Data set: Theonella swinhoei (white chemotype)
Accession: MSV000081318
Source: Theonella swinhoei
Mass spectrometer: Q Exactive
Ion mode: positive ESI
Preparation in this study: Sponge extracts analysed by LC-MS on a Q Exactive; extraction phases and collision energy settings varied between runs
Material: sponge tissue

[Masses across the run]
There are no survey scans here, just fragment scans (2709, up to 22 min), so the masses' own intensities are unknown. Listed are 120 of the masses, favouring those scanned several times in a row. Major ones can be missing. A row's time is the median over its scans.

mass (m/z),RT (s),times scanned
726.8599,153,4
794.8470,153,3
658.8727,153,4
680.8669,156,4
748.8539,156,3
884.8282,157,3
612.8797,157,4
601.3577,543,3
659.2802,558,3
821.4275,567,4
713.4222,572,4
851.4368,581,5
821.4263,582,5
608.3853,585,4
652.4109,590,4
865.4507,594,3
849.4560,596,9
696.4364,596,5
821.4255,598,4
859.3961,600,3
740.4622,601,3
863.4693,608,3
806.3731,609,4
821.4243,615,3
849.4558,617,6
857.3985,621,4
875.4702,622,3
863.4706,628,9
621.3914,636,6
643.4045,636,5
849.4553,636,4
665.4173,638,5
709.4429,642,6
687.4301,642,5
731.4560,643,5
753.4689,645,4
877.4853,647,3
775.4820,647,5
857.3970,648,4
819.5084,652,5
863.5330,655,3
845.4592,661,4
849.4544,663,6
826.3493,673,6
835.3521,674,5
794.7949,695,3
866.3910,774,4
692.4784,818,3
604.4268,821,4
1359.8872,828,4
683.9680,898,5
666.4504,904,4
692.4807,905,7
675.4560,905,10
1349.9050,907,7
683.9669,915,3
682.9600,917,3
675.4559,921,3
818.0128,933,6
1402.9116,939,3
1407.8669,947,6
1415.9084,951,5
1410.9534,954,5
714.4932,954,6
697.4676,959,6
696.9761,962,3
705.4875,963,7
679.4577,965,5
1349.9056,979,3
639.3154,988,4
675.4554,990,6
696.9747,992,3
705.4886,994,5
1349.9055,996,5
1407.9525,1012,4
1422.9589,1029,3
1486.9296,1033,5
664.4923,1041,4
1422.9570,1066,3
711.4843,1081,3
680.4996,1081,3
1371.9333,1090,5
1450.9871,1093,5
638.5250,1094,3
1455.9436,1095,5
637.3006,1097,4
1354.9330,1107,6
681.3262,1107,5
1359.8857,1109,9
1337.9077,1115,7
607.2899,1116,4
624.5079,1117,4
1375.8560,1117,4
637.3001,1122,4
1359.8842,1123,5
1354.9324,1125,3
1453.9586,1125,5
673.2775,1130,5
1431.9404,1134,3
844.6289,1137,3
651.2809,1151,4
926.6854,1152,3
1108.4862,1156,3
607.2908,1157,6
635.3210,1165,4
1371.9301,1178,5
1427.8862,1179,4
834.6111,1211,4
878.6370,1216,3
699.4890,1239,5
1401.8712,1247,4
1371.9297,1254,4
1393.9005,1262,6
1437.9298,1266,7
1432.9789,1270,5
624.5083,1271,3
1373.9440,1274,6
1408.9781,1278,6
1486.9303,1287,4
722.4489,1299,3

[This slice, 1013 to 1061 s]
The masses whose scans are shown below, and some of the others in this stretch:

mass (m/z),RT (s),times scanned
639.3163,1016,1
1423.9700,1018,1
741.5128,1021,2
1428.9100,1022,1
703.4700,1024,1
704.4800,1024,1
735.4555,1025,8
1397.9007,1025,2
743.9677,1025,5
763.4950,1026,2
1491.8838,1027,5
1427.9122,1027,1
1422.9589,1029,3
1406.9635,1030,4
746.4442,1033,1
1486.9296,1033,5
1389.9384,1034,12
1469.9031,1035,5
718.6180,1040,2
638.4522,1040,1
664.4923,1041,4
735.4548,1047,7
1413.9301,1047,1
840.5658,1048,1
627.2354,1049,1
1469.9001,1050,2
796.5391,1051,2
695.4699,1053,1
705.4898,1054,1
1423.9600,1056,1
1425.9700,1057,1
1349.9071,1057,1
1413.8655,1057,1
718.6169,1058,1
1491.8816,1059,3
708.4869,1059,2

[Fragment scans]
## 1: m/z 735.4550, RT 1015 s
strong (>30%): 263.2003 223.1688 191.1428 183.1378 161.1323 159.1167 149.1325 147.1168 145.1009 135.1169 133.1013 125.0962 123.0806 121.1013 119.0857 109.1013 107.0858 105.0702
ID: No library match. No formula scored well. By mass alone: 149.1325 C11H17+, 147.1168 C11H15+, 135.1169 C10H15+, 133.1013 C10H13+, 121.1013 C9H13+, 119.0857 C9H11+, 109.1013 C8H13+, 107.0858 C8H11+, 105.0702 C8H9+.

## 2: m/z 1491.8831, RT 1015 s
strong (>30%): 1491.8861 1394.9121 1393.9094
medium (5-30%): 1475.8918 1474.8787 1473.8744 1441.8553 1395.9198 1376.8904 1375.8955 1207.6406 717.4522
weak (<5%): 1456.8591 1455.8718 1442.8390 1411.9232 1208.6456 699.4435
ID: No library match. No formula scored well. Precursor loses H2O to 1473.8744, H3PO4 to 1393.9094.

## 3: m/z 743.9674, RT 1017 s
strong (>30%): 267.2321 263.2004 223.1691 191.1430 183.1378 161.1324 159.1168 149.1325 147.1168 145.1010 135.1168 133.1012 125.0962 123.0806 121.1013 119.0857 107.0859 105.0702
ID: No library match. No formula scored well. By mass alone: 161.1324 C12H17+, 159.1168 C12H15+, 149.1325 C11H17+, 147.1168 C11H15+, 135.1168 C10H15+, 133.1012 C10H13+, 121.1013 C9H13+, 119.0857 C9H11+, 107.0859 C8H11+, 105.0702 C8H9+.

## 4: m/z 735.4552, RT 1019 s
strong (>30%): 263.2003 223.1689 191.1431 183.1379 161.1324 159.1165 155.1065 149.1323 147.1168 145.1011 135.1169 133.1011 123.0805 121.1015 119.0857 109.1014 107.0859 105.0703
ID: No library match. No formula scored well. By mass alone: 161.1324 C12H17+, 147.1168 C11H15+, 145.1011 C11H13+, 135.1169 C10H15+, 133.1011 C10H13+, 121.1015 C9H13+, 119.0857 C9H11+, 109.1014 C8H13+, 107.0859 C8H11+, 105.0703 C8H9+.

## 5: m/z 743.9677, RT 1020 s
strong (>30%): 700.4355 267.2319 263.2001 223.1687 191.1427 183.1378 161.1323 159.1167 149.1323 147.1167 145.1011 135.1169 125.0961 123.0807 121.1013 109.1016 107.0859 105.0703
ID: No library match. No formula scored well. By mass alone: 145.1011 C11H13+, 135.1169 C10H15+, 121.1013 C9H13+, 109.1016 C8H13+, 107.0859 C8H11+, 105.0703 C8H9+.

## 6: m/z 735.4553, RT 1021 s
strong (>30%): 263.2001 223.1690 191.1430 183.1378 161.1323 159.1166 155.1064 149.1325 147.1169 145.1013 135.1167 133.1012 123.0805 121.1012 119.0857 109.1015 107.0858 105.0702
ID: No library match. No formula scored well. By mass alone: 149.1325 C11H17+, 147.1169 C11H15+, 145.1013 C11H13+, 135.1167 C10H15+, 133.1012 C10H13+, 121.1012 C9H13+, 119.0857 C9H11+, 109.1015 C8H13+, 107.0858 C8H11+, 105.0702 C8H9+.

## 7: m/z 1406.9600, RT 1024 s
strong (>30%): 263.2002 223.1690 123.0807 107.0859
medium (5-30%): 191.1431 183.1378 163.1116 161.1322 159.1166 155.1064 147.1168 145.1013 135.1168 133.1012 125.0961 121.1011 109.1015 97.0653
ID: Best ion formula, uncertain: C78H136NO20+.
Annotated peaks: m/z 191.1431 C13H19O+ | m/z 183.1378 C11H19O2+ | m/z 163.1116 C11H15O+ | m/z 161.1322 C12H17+ | m/z 159.1166 C12H15+ | m/z 155.1064 C9H15O2+ | m/z 147.1168 C11H15+ | m/z 145.1013 C11H13+ | m/z 135.1168 C10H15+ | m/z 133.1012 C10H13+ | m/z 125.0961 C8H13O+ | m/z 123.0807 C8H11O+ | m/z 121.1011 C9H13+ | m/z 109.1015 C8H13+ | m/z 107.0859 C8H11+ | m/z 97.0653 C6H9O+

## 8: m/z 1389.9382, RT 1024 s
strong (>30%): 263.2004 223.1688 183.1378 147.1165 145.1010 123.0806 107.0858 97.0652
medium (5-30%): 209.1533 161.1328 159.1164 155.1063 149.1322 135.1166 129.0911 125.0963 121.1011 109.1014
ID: Best ion formula, uncertain: C78H133O20+.
Annotated peaks: m/z 183.1378 C11H19O2+ | m/z 161.1328 C12H17+ | m/z 155.1063 C9H15O2+ | m/z 149.1322 C11H17+ | m/z 147.1165 C11H15+ | m/z 145.1010 C11H13+ | m/z 135.1166 C10H15+ | m/z 129.0911 C7H13O2+ | m/z 125.0963 C8H13O+ | m/z 123.0806 C8H11O+ | m/z 121.1011 C9H13+ | m/z 109.1014 C8H13+ | m/z 107.0858 C8H11+ | m/z 97.0652 C6H9O+

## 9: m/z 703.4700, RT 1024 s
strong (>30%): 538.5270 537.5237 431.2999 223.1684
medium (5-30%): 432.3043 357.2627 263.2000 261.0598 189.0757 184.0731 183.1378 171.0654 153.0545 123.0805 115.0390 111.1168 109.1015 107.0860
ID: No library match. No formula scored well. By mass alone: 115.0390 C5H7O3+, 111.1168 C8H15+, 109.1015 C8H13+, 107.0860 C8H11+.

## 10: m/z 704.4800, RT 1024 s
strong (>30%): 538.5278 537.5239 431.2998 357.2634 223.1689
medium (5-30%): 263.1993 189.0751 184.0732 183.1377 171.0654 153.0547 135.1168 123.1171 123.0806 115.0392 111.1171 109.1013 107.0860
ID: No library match. No formula scored well. By mass alone: 135.1168 C10H15+, 123.1171 C9H15+, 115.0392 C5H7O3+, 111.1171 C8H15+, 109.1013 C8H13+, 107.0860 C8H11+.

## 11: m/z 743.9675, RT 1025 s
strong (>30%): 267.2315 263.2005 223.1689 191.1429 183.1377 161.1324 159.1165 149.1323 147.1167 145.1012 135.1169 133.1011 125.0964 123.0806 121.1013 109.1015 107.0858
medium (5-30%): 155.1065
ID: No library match. No formula scored well. By mass alone: 147.1167 C11H15+, 145.1012 C11H13+, 135.1169 C10H15+, 133.1011 C10H13+, 125.0964 C8H13O+, 121.1013 C9H13+, 109.1015 C8H13+, 107.0858 C8H11+.

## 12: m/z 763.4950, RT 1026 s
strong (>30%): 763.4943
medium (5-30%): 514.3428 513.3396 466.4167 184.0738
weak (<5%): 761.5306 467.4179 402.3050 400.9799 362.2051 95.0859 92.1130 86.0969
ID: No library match. No formula scored well. By mass alone: 95.0859 C7H11+, 86.0969 C5H12N+.

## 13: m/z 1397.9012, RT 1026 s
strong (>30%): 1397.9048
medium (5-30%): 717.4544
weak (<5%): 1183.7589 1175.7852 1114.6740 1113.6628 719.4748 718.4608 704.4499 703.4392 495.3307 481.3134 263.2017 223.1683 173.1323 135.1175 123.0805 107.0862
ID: Best ion formula, uncertain: C77H130NaO20+. This scan alone may not settle the call.
Annotated peaks: m/z 1397.9048 C77H130NaO20+ (precursor) | m/z 1183.7589 C67H107O17+ | m/z 1114.6740 C58H98O20+• | m/z 495.3307 C26H48NaO7+ | m/z 263.2017 C17H27O2+ | m/z 223.1683 C12H24NaO2+ | m/z 173.1323 C13H17+ | m/z 135.1175 C10H15+ | m/z 123.0805 C8H11O+ | m/z 107.0862 C8H11+

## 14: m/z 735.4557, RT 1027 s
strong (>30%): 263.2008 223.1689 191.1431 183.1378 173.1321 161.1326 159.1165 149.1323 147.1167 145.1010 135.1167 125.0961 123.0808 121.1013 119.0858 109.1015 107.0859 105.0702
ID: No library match. No formula scored well. By mass alone: 161.1326 C12H17+, 147.1167 C11H15+, 135.1167 C10H15+, 123.0808 C8H11O+, 121.1013 C9H13+, 119.0858 C9H11+, 109.1015 C8H13+, 107.0859 C8H11+, 105.0702 C8H9+.

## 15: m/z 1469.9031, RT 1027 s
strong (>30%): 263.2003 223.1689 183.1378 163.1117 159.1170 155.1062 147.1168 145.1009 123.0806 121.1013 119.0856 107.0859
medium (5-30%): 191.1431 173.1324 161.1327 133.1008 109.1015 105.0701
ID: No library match. No formula scored well. By mass alone: 161.1327 C12H17+, 159.1170 C12H15+, 147.1168 C11H15+, 121.1013 C9H13+, 119.0856 C9H11+, 109.1015 C8H13+, 107.0859 C8H11+, 105.0701 C8H9+.

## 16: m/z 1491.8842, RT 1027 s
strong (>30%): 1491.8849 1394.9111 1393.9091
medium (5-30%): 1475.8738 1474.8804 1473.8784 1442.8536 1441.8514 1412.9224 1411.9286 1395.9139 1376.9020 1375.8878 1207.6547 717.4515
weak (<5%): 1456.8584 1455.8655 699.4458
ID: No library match. No formula scored well. Precursor loses H2O to 1473.8784, H3PO4 to 1393.9091.

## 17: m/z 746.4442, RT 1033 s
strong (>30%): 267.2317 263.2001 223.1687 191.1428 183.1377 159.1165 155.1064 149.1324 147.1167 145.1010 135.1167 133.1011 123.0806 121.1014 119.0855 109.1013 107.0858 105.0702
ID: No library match. No formula scored well. By mass alone: 149.1324 C11H17+, 147.1167 C11H15+, 135.1167 C10H15+, 133.1011 C10H13+, 121.1014 C9H13+, 119.0855 C9H11+, 109.1013 C8H13+, 107.0858 C8H11+, 105.0702 C8H9+.

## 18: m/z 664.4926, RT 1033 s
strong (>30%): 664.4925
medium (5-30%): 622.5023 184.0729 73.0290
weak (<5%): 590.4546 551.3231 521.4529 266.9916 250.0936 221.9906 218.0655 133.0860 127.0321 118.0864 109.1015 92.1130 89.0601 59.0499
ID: PC 27:0, C35H70NO8P, [M+H]+; phosphatidylcholine by its class-specific fragments. Only the total of carbons and double bonds is known.
Annotated peaks: m/z 664.4925 C35H71NO8P+ (precursor) | m/z 590.4546 C32H65NO6P+ | m/z 118.0864 C5H12NO2+ | m/z 109.1015 C8H13+ | m/z 73.0290 C3H5O2+ | m/z 59.0499 C3H7O+

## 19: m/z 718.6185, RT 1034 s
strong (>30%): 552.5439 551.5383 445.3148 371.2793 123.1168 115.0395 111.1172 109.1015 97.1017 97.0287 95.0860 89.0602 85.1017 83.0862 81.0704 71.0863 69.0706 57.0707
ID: Ion C41H84NO8+, likely [M+NH4]+ of C41H80O8; structure open.
Annotated peaks: m/z 371.2793 C21H39O5+ | m/z 123.1168 C9H15+ | m/z 115.0395 C5H7O3+ | m/z 111.1172 C8H15+ | m/z 109.1015 C8H13+ | m/z 97.1017 C7H13+ | m/z 97.0287 C5H5O2+ | m/z 95.0860 C7H11+ | m/z 85.1017 C6H13+ | m/z 83.0862 C6H11+ | m/z 81.0704 C6H9+ | m/z 71.0863 C5H11+ | m/z 69.0706 C5H9+ | m/z 57.0707 C4H9+

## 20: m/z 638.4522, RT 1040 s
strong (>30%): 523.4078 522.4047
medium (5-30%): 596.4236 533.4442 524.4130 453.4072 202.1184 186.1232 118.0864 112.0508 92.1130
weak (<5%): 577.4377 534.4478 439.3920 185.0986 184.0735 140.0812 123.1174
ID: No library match. No formula scored well. By mass alone: 118.0864 C5H12NO2+, 112.0508 C4H6N3O+.

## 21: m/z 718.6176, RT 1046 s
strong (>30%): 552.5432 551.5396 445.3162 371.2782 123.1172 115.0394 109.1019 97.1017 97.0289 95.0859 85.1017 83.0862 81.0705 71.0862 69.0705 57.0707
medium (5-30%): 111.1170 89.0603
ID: Ion C41H84NO8+, likely [M+NH4]+ of C41H80O8; structure open.
Annotated peaks: m/z 551.5396 C36H71O3+ | m/z 123.1172 C9H15+ | m/z 115.0394 C5H7O3+ | m/z 111.1170 C8H15+ | m/z 109.1019 C8H13+ | m/z 97.1017 C7H13+ | m/z 97.0289 C5H5O2+ | m/z 95.0859 C7H11+ | m/z 85.1017 C6H13+ | m/z 83.0862 C6H11+ | m/z 81.0705 C6H9+ | m/z 71.0862 C5H11+ | m/z 69.0705 C5H9+ | m/z 57.0707 C4H9+

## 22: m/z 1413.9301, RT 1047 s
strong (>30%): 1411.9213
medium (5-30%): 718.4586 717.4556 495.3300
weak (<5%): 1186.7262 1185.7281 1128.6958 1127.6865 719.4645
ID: Best ion formula, uncertain: C78H132NaO20+. The selected precursor is its M+2 isotope peak.

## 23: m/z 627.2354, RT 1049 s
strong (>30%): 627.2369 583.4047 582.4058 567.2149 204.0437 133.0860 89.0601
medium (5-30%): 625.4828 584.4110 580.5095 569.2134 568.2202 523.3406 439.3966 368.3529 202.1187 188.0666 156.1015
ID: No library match. No formula scored well. Precursor loses C2H4O2 to 567.2149. By mass alone: 89.0601 C4H9O2+. Commonly read as 89.0601 (polyethylene glycol unit), though other structures fit.

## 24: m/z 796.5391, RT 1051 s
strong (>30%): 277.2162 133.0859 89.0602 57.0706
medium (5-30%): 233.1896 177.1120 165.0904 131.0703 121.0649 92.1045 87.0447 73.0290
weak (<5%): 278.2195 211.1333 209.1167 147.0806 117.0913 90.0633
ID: Ion C40H78NO14+, likely [M+NH4]+ of C40H74O14; structure open.
Candidates for C40H74O14 [M+NH4]+, with the chance of each: Triton X-100.13, CC(C)(C)CC(C)(C)c1ccc(OCCOCCOCCOCCOCCOCCOCCOCCOCCOCCOCCOCCOCCO)cc1: 0.48 | CCCCCCCCc1ccc(OCCOCCOCCOCCOCCOCCOCCOCCOCCOCCOCCOCCOCCO)cc1: 0.15 | not listed: 0.37
Annotated peaks: m/z 277.2162 C18H29O2+ | m/z 177.1120 C8H17O4+ | m/z 147.0806 C10H11O+ | m/z 133.0859 C6H13O3+ | m/z 131.0703 C6H11O3+ | m/z 121.0649 C8H9O+ | m/z 89.0602 C4H9O2+ | m/z 87.0447 C4H7O2+ | m/z 73.0290 C3H5O2+ | m/z 57.0706 C4H9+

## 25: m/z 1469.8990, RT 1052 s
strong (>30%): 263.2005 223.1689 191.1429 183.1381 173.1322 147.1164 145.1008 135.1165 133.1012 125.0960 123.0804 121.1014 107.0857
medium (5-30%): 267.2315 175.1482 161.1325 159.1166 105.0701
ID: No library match. No formula scored well. By mass alone: 161.1325 C12H17+, 133.1012 C10H13+, 121.1014 C9H13+, 107.0857 C8H11+, 105.0701 C8H9+.

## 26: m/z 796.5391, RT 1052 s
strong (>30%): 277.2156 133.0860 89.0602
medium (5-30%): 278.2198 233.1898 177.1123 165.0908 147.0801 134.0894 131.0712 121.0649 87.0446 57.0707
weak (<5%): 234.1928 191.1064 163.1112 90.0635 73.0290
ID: Ion C40H78NO14+, likely [M+NH4]+ of C40H74O14; structure open. Class: Benzene and substituted derivatives.
Candidates for C40H74O14 [M+NH4]+, with the chance of each: Triton X-100.13, CC(C)(C)CC(C)(C)c1ccc(OCCOCCOCCOCCOCCOCCOCCOCCOCCOCCOCCOCCOCCO)cc1: 0.48 | CCCCCCCCc1ccc(OCCOCCOCCOCCOCCOCCOCCOCCOCCOCCOCCOCCOCCO)cc1: 0.15 | not listed: 0.37
Annotated peaks: m/z 177.1123 C8H17O4+ | m/z 165.0908 C10H13O2+ | m/z 147.0801 C10H11O+ | m/z 133.0860 C6H13O3+ | m/z 131.0712 C6H11O3+ | m/z 121.0649 C8H9O+ | m/z 89.0602 C4H9O2+ | m/z 87.0446 C4H7O2+ | m/z 57.0707 C4H9+

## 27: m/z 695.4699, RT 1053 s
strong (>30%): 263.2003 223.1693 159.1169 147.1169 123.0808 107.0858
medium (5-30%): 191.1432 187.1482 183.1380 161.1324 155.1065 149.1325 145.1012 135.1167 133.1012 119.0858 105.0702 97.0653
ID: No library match. No formula scored well. By mass alone: 161.1324 C12H17+, 159.1169 C12H15+, 149.1325 C11H17+, 147.1169 C11H15+, 145.1012 C11H13+, 135.1167 C10H15+, 133.1012 C10H13+, 123.0808 C8H11O+, 119.0858 C9H11+, 107.0858 C8H11+, 105.0702 C8H9+, 97.0653 C6H9O+.

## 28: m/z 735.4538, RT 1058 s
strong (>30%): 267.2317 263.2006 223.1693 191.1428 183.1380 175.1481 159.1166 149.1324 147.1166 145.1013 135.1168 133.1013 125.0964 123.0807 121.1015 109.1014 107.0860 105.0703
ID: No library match. No formula scored well. By mass alone: 149.1324 C11H17+, 145.1013 C11H13+, 135.1168 C10H15+, 133.1013 C10H13+, 125.0964 C8H13O+, 123.0807 C8H11O+, 121.1015 C9H13+, 109.1014 C8H13+, 107.0860 C8H11+, 105.0703 C8H9+.

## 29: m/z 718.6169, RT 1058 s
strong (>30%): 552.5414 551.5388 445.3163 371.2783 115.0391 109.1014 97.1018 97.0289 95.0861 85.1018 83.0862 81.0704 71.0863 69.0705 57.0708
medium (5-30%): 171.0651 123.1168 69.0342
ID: Ion C41H84NO8+, likely [M+NH4]+ of C41H80O8; structure open.
Annotated peaks: m/z 171.0651 C8H11O4+ | m/z 123.1168 C9H15+ | m/z 115.0391 C5H7O3+ | m/z 109.1014 C8H13+ | m/z 97.1018 C7H13+ | m/z 97.0289 C5H5O2+ | m/z 95.0861 C7H11+ | m/z 85.1018 C6H13+ | m/z 83.0862 C6H11+ | m/z 81.0704 C6H9+ | m/z 71.0863 C5H11+ | m/z 69.0705 C5H9+ | m/z 69.0342 C4H5O+ | m/z 57.0708 C4H9+

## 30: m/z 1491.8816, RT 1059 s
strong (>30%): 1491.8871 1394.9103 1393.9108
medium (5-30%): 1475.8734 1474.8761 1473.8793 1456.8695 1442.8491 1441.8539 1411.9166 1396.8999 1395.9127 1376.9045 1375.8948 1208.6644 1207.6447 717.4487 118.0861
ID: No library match. No formula scored well. Precursor loses H2O to 1473.8793, H3PO4 to 1393.9108. By mass alone: 118.0861 C5H12NO2+.

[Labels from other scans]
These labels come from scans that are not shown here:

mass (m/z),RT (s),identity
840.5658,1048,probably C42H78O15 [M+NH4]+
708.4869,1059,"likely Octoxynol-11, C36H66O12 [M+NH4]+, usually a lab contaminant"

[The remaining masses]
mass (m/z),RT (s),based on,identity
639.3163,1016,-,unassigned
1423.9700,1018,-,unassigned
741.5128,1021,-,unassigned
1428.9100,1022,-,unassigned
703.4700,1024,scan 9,unassigned
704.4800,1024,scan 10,unassigned
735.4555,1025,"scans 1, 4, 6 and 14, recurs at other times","unassigned (perhaps background, or a peak's tail)"
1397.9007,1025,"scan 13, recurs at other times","tentatively C77H130NaO20+ (perhaps background, or a peak's tail)"
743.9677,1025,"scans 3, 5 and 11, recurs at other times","unassigned (perhaps background, or a peak's tail)"
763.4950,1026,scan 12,unassigned
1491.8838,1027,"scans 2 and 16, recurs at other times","unassigned (perhaps background, or a peak's tail)"
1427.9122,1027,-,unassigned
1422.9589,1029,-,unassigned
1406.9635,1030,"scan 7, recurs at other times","tentatively C78H136NO20+ (perhaps background, or a peak's tail)"
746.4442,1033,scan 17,unassigned
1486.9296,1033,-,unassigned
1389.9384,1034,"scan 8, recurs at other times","tentatively C78H133O20+ (perhaps background, or a peak's tail)"
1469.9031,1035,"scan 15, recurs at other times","unassigned (perhaps background, or a peak's tail)"
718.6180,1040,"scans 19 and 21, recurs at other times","probably C41H80O8 [M+NH4]+ (perhaps background, or a peak's tail)"
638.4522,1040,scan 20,unassigned
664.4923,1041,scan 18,"PC 27:0, C35H70NO8P [M+H]+"
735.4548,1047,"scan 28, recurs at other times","unassigned (perhaps background, or a peak's tail)"
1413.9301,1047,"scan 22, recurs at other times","perhaps an isotope peak of C78H132NaO20+ (perhaps background, or a peak's tail)"
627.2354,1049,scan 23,unassigned
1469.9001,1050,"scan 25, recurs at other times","unassigned (perhaps background, or a peak's tail)"
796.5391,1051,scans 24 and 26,probably C40H74O14 [M+NH4]+
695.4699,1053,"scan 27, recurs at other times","unassigned (perhaps background, or a peak's tail)"
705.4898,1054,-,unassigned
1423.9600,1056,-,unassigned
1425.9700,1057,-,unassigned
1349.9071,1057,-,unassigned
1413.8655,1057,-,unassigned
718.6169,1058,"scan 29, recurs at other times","probably C41H80O8 [M+NH4]+ (perhaps background, or a peak's tail)"
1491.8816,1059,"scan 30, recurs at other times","unassigned (perhaps background, or a peak's tail)"